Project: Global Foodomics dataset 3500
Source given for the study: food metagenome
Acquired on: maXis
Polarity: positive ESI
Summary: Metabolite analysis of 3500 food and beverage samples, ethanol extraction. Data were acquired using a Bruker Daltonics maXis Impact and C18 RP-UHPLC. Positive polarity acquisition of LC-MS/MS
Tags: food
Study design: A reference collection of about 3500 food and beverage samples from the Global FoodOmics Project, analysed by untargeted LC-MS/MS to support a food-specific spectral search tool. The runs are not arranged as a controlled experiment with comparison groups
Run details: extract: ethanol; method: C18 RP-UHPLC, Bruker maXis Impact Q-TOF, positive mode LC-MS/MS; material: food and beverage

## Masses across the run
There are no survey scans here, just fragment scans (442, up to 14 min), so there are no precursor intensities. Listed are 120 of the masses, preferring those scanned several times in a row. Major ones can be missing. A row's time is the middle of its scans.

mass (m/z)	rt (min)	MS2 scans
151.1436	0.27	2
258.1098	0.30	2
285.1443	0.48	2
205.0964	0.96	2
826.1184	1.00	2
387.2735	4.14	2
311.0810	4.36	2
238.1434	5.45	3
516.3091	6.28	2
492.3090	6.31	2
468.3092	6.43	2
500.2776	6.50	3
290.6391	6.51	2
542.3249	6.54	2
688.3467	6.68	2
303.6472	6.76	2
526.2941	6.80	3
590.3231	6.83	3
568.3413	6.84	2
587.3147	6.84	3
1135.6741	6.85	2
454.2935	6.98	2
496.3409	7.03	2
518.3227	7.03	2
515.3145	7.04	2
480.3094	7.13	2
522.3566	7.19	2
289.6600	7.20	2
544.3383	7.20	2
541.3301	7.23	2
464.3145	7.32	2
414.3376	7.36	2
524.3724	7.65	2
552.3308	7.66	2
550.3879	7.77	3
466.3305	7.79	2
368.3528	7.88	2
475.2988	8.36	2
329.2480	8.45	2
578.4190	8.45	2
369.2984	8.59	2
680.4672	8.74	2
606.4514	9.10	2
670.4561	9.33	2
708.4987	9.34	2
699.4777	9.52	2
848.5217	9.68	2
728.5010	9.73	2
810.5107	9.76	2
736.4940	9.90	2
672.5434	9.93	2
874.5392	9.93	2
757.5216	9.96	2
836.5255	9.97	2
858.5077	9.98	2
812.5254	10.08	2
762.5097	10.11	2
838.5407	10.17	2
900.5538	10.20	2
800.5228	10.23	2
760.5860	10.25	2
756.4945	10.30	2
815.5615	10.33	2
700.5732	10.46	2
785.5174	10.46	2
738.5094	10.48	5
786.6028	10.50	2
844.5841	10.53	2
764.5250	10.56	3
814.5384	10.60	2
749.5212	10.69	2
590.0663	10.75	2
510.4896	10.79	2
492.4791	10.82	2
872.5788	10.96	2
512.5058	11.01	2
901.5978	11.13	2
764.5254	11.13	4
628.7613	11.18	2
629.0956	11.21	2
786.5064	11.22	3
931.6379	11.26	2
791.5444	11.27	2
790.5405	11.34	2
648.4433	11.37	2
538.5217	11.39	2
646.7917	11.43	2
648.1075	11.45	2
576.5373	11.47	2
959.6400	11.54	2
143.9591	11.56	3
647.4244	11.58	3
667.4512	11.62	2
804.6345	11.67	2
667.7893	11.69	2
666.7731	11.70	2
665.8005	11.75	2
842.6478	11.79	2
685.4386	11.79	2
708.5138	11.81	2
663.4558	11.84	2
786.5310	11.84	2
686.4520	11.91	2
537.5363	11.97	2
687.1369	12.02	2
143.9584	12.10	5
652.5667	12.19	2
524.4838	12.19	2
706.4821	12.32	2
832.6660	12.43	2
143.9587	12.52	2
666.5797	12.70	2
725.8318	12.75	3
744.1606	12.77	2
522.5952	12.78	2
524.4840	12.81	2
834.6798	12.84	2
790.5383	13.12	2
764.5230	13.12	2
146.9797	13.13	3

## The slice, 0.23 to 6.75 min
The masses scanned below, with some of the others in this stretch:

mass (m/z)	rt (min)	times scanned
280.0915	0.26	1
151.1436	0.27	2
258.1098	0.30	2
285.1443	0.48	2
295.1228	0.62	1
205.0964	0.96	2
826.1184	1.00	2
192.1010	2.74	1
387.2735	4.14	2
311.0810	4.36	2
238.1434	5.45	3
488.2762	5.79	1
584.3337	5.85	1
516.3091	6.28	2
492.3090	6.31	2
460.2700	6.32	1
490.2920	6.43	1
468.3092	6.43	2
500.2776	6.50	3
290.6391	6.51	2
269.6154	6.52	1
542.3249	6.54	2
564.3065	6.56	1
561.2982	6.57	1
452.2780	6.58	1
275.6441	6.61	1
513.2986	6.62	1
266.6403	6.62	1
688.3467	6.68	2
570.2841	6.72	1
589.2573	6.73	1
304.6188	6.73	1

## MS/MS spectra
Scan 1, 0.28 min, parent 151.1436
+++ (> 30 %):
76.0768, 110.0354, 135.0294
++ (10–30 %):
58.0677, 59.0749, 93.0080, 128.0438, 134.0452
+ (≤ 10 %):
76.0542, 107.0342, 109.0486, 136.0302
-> Ion formula probably C6H19N2O2+. This spectrum alone may not be enough to confirm it. Some main peaks are unassigned, so the spectrum may be mixed.

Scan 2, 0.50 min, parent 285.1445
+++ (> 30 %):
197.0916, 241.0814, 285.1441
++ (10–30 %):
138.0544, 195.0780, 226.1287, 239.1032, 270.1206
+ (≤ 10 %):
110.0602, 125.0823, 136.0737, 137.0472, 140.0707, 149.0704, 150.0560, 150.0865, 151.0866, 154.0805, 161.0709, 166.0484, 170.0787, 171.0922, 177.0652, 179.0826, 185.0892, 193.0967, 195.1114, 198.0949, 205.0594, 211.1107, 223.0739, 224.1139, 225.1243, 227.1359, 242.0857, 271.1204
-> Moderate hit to Palythene, CC=CNC1=C(OC)C(=NCC(=O)O)CC(O)(CO)C1; C13H20N2O5 as [M+H]+. The formula is firmer than the structure. The spectrum does not separate it from CCC=NC1=C(OC)C(=NCC(=O)O)CC(O)(CO)C1.
Annotated peaks:
  m/z 285.1441 C13H21N2O5+ precursor
  m/z 270.1206 C12H18N2O5+•
  m/z 241.0814 C10H13N2O5+
  m/z 239.1032 C11H15N2O4+
  m/z 197.0916 C9H13N2O3+
  m/z 179.0826 C9H11N2O2+
  m/z 171.0922 C11H11N2+
  m/z 138.0544 C7H8NO2+

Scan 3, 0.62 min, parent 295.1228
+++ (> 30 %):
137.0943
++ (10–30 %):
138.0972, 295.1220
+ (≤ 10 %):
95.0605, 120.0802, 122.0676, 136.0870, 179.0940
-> Small ions: 95.0605 C5H7N2+. Tentative formulas, best first: C13H19N4O2S+, score 0.23.

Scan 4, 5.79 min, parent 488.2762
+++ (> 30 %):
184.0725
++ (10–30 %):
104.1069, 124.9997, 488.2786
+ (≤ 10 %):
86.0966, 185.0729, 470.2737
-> Lipid: LPC 16:4 (C24H42NO7P, [M+H]+). Double-bond position and branching are not determined.
Annotated peaks:
  m/z 488.2786 C24H43NO7P+ precursor
  m/z 124.9997 C2H6O4P+
  m/z 104.1069 C5H14NO+
  m/z 86.0966 C5H12N+

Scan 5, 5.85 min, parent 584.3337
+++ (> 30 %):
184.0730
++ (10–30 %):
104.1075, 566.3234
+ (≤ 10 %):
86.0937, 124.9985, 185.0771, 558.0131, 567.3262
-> Likely formula C30H50NO8P ([M+H]+, ion C30H51NO8P+). (p = 0.94). Likely class: Glycerophospholipids.
Annotated peaks:
  m/z 566.3234 C30H49NO7P+
  m/z 104.1075 C5H14NO+

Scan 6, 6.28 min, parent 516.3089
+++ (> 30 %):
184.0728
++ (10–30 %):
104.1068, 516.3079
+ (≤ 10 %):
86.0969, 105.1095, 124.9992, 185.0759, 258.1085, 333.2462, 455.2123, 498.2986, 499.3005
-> Level 3: LPC 18:4 | C26H46NO7P | [M+H]+. Double-bond position and branching are not determined.
Annotated peaks:
  m/z 516.3079 C26H47NO7P+ precursor
  m/z 124.9992 C2H6O4P+
  m/z 104.1068 C5H14NO+
  m/z 86.0969 C5H12N+

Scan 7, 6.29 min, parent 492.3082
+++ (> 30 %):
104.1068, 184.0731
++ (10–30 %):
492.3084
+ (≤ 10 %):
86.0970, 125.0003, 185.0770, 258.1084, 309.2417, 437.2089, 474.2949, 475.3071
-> Lipid: LPC 16:2 (C24H46NO7P, [M+H]+).
Annotated peaks:
  m/z 492.3084 C24H47NO7P+ precursor
  m/z 309.2417 C19H33O3+
  m/z 125.0003 C2H6O4P+
  m/z 104.1068 C5H14NO+

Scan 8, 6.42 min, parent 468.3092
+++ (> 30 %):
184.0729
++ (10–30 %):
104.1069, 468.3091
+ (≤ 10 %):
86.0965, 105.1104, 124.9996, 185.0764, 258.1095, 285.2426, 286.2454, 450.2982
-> [M+H]+ of LPC 14:0, C22H46NO7P (rule-based lipid annotation).
Annotated peaks:
  m/z 468.3091 C22H47NO7P+ precursor
  m/z 285.2426 C17H33O3+
  m/z 124.9996 C2H6O4P+
  m/z 104.1069 C5H14NO+
  m/z 86.0965 C5H12N+

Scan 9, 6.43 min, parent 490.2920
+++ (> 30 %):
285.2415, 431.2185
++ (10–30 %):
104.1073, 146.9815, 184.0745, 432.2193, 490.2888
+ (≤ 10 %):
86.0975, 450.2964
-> Elutes with scan 8, and the two masses fit one molecule, C22H46NO7P, as [M+H]+ there and [M+Na]+ here. Tentative: LPC 14:0 (C22H46NO7P, [M+Na]+).
Annotated peaks:
  m/z 490.2888 C22H46NNaO7P+ precursor
  m/z 431.2185 C19H37NaO7P+
  m/z 285.2415 C17H33O3+
  m/z 146.9815 C2H5NaO4P+
  m/z 104.1073 C5H14NO+

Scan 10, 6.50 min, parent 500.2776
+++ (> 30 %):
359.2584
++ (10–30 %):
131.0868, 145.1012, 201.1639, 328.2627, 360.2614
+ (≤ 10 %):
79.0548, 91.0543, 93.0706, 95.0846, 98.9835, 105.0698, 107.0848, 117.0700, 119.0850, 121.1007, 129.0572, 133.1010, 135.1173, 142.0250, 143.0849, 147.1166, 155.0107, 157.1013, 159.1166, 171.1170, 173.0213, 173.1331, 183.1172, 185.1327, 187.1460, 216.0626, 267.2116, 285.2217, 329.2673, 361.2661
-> LPE 20:5, C25H42NO7P, [M+H]+; lysophosphatidylethanolamine by its class-specific fragments.
Annotated peaks:
  m/z 359.2584 C23H35O3+
  m/z 328.2627 C22H34NO+
  m/z 285.2217 C20H29O+
  m/z 216.0626 C5H15NO6P+
  m/z 201.1639 C15H21+
  m/z 185.1327 C14H17+
  m/z 173.1331 C13H17+
  m/z 173.0213 C3H10O6P+
  m/z 171.1170 C13H15+
  m/z 159.1166 C12H15+
  m/z 157.1013 C12H13+
  m/z 155.0107 C3H8O5P+
  m/z 147.1166 C11H15+
  m/z 145.1012 C11H13+
  m/z 143.0849 C11H11+
  m/z 135.1173 C10H15+
  m/z 133.1010 C10H13+
  m/z 121.1007 C9H13+
  m/z 119.0850 C9H11+
  m/z 117.0700 C9H9+
  m/z 107.0848 C8H11+
  m/z 105.0698 C8H9+
  m/z 98.9835 H4O4P+
  m/z 95.0846 C7H11+
  m/z 93.0706 C7H9+
  m/z 91.0543 C7H7+

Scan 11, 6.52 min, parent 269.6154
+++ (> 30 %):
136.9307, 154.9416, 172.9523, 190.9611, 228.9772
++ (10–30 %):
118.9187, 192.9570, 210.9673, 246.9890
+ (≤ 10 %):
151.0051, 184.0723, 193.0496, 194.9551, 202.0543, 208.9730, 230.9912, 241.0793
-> Reads as inorganic or metal-containing ion. (p = 0.80)

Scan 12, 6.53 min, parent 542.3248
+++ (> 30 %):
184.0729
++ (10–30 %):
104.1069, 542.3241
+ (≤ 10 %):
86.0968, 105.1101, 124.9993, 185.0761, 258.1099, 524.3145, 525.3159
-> Lipid: LPC 20:5 (C28H48NO7P, [M+H]+).
Annotated peaks:
  m/z 542.3241 C28H49NO7P+ precursor
  m/z 524.3145 C28H47NO6P+
  m/z 124.9993 C2H6O4P+
  m/z 104.1069 C5H14NO+

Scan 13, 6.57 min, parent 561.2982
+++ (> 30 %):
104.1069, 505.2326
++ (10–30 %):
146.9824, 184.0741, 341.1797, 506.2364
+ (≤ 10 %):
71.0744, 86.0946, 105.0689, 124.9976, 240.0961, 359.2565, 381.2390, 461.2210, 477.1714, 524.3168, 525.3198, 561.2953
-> Mass differences fit C4H8 to 505.2326. Small ions: 104.1069 C5H14NO+. Commonly read as 104.1069 (choline), though other structures fit.

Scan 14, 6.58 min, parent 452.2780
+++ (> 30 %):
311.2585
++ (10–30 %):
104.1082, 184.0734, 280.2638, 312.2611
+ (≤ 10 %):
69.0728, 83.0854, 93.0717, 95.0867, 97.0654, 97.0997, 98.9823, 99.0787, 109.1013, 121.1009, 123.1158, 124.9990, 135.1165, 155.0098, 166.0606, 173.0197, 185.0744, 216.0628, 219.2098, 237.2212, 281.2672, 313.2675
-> Ion formula C21H43NO7P+; adduct and structure open. (p = 1.00).
Annotated peaks:
  m/z 311.2585 C19H35O3+
  m/z 280.2638 C18H34NO+
  m/z 155.0098 C3H8O5P+
  m/z 124.9990 C2H6O4P+
  m/z 83.0854 C6H11+

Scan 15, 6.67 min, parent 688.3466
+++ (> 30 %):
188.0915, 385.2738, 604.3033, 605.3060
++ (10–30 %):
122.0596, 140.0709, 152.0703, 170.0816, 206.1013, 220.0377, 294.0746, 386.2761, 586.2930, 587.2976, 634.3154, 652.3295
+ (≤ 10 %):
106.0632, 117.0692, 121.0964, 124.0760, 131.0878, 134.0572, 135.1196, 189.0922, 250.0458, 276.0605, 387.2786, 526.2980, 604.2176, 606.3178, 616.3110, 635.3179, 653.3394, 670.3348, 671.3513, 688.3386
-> [M+H]+ of C33H54NO12P; a weak lead is CCC=CCC=CCC=CCC=CCC=CCC=CCCC(=O)OC(CO)COP(=O)(O)OCCNCC1(O)OCC(O)C(O)C1O or something close to it. (p = 0.51).
Annotated peaks:
  m/z 688.3386 C33H55NO12P+ precursor
  m/z 670.3348 C33H53NO11P+
  m/z 634.3154 C33H49NO9P+
  m/z 606.3178 C32H49NO8P+
  m/z 604.3033 C32H47NO8P+
  m/z 586.2930 C32H45NO7P+
  m/z 385.2738 C25H37O3+
  m/z 220.0377 C7H11NO5P+
  m/z 206.1013 C8H16NO5+
  m/z 188.0915 C8H14NO4+
  m/z 170.0816 C8H12NO3+
  m/z 152.0703 C8H10NO2+
  m/z 140.0709 C7H10NO2+
  m/z 124.0760 C7H10NO+
  m/z 122.0596 C7H8NO+
Structure candidates for C33H54NO12P [M+H]+, most likely first:
  CCC=CCC=CCC=CCC=CCC=CCC=CCCC(=O)OC(CO)COP(=O)(O)OCCNCC1(O)OCC(O)C(O)C1O, p=0.37
  CCC=CCC=CCC=CCC=CCC=CCC=CCCC(=O)OCC(O)COP(=O)(O)OCCNCC1(O)OCC(O)C(O)C1O, p=0.33
  other, p=0.30

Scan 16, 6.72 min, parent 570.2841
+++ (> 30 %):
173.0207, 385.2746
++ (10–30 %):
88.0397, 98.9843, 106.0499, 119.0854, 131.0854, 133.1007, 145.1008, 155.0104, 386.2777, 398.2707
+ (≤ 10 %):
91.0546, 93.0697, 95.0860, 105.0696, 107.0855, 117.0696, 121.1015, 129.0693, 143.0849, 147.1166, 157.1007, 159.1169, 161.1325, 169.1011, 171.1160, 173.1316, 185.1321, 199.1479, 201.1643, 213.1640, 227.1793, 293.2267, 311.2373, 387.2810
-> LPS 22:6, C28H44NO9P, [M+H]+ (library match).
Annotated peaks:
  m/z 398.2707 C25H36NO3+
  m/z 385.2746 C25H37O3+
  m/z 311.2373 C22H31O+
  m/z 293.2267 C22H29+
  m/z 227.1793 C17H23+
  m/z 213.1640 C16H21+
  m/z 201.1643 C15H21+
  m/z 199.1479 C15H19+
  m/z 185.1321 C14H17+
  m/z 173.1316 C13H17+
  m/z 173.0207 C3H10O6P+
  m/z 171.1160 C13H15+
  m/z 169.1011 C13H13+
  m/z 161.1325 C12H17+
  m/z 159.1169 C12H15+
  m/z 157.1007 C12H13+
  m/z 155.0104 C3H8O5P+
  m/z 147.1166 C11H15+
  m/z 145.1008 C11H13+
  m/z 143.0849 C11H11+
  m/z 133.1007 C10H13+
  m/z 131.0854 C10H11+
  m/z 129.0693 C10H9+
  m/z 121.1015 C9H13+
  m/z 119.0854 C9H11+
  m/z 117.0696 C9H9+
  m/z 107.0855 C8H11+
  m/z 106.0499 C3H8NO3+
  m/z 105.0696 C8H9+
  m/z 98.9843 H4O4P+
  m/z 95.0860 C7H11+
  m/z 93.0697 C7H9+
  m/z 91.0546 C7H7+

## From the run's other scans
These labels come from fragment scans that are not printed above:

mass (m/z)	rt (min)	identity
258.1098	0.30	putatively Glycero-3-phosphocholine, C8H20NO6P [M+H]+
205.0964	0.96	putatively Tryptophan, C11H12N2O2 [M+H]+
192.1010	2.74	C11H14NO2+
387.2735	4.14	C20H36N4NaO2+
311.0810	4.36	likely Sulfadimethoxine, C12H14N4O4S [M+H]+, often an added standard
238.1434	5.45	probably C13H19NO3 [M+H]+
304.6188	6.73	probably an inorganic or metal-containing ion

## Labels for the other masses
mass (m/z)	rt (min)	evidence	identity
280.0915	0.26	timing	probably [M+Na]+ of the molecule that gives 258.1098 (putatively Glycero-3-phosphocholine)
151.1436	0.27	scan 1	tentatively C6H19N2O2+ (the spectrum may be mixed)
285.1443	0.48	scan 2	tentatively Palythene or an isomer, C13H20N2O5 [M+H]+
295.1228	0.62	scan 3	no label
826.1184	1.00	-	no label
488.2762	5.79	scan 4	LPC 16:4, C24H42NO7P [M+H]+
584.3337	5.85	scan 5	probably C30H50NO8P [M+H]+
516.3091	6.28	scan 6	LPC 18:4, C26H46NO7P [M+H]+
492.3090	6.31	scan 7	LPC 16:2, C24H46NO7P [M+H]+
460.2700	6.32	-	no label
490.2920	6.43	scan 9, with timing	probably [M+Na]+ of the molecule that gives 468.3092 (LPC 14:0)
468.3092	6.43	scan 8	LPC 14:0, C22H46NO7P [M+H]+
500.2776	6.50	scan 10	LPE 20:5, C25H42NO7P [M+H]+
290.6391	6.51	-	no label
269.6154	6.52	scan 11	probably an inorganic or metal-containing ion
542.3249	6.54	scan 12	LPC 20:5, C28H48NO7P [M+H]+
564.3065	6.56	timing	probably [M+Na]+ of the molecule that gives 542.3249 (LPC 20:5)
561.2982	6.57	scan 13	no label
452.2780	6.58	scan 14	C21H43NO7P+
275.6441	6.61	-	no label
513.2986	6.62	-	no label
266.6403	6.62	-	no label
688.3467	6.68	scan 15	tentatively CCC=CCC=CCC=CCC=CCC=CCC=CCCC(=O)OC(CO)COP(=O)(O)OCCNCC1(O)OCC(O)C(O)C1O or an isomer, C33H54NO12P [M+H]+
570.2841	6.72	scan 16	putatively LPS 22:6, C28H44NO9P [M+H]+
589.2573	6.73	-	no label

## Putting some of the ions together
- At 0.30 min, 2 masses probably come from one molecule, putatively Glycero-3-phosphocholine (C8H20NO6P): 258.1098 [M+H]+ and 280.0915 [M+Na]+.
- At 6.43 min, 2 masses probably come from one molecule, LPC 14:0 (C22H46NO7P): 468.3092 [M+H]+ and 490.2920 [M+Na]+.
- At 6.54 min, 2 masses probably come from one molecule, LPC 20:5 (C28H48NO7P): 542.3249 [M+H]+ and 564.3065 [M+Na]+.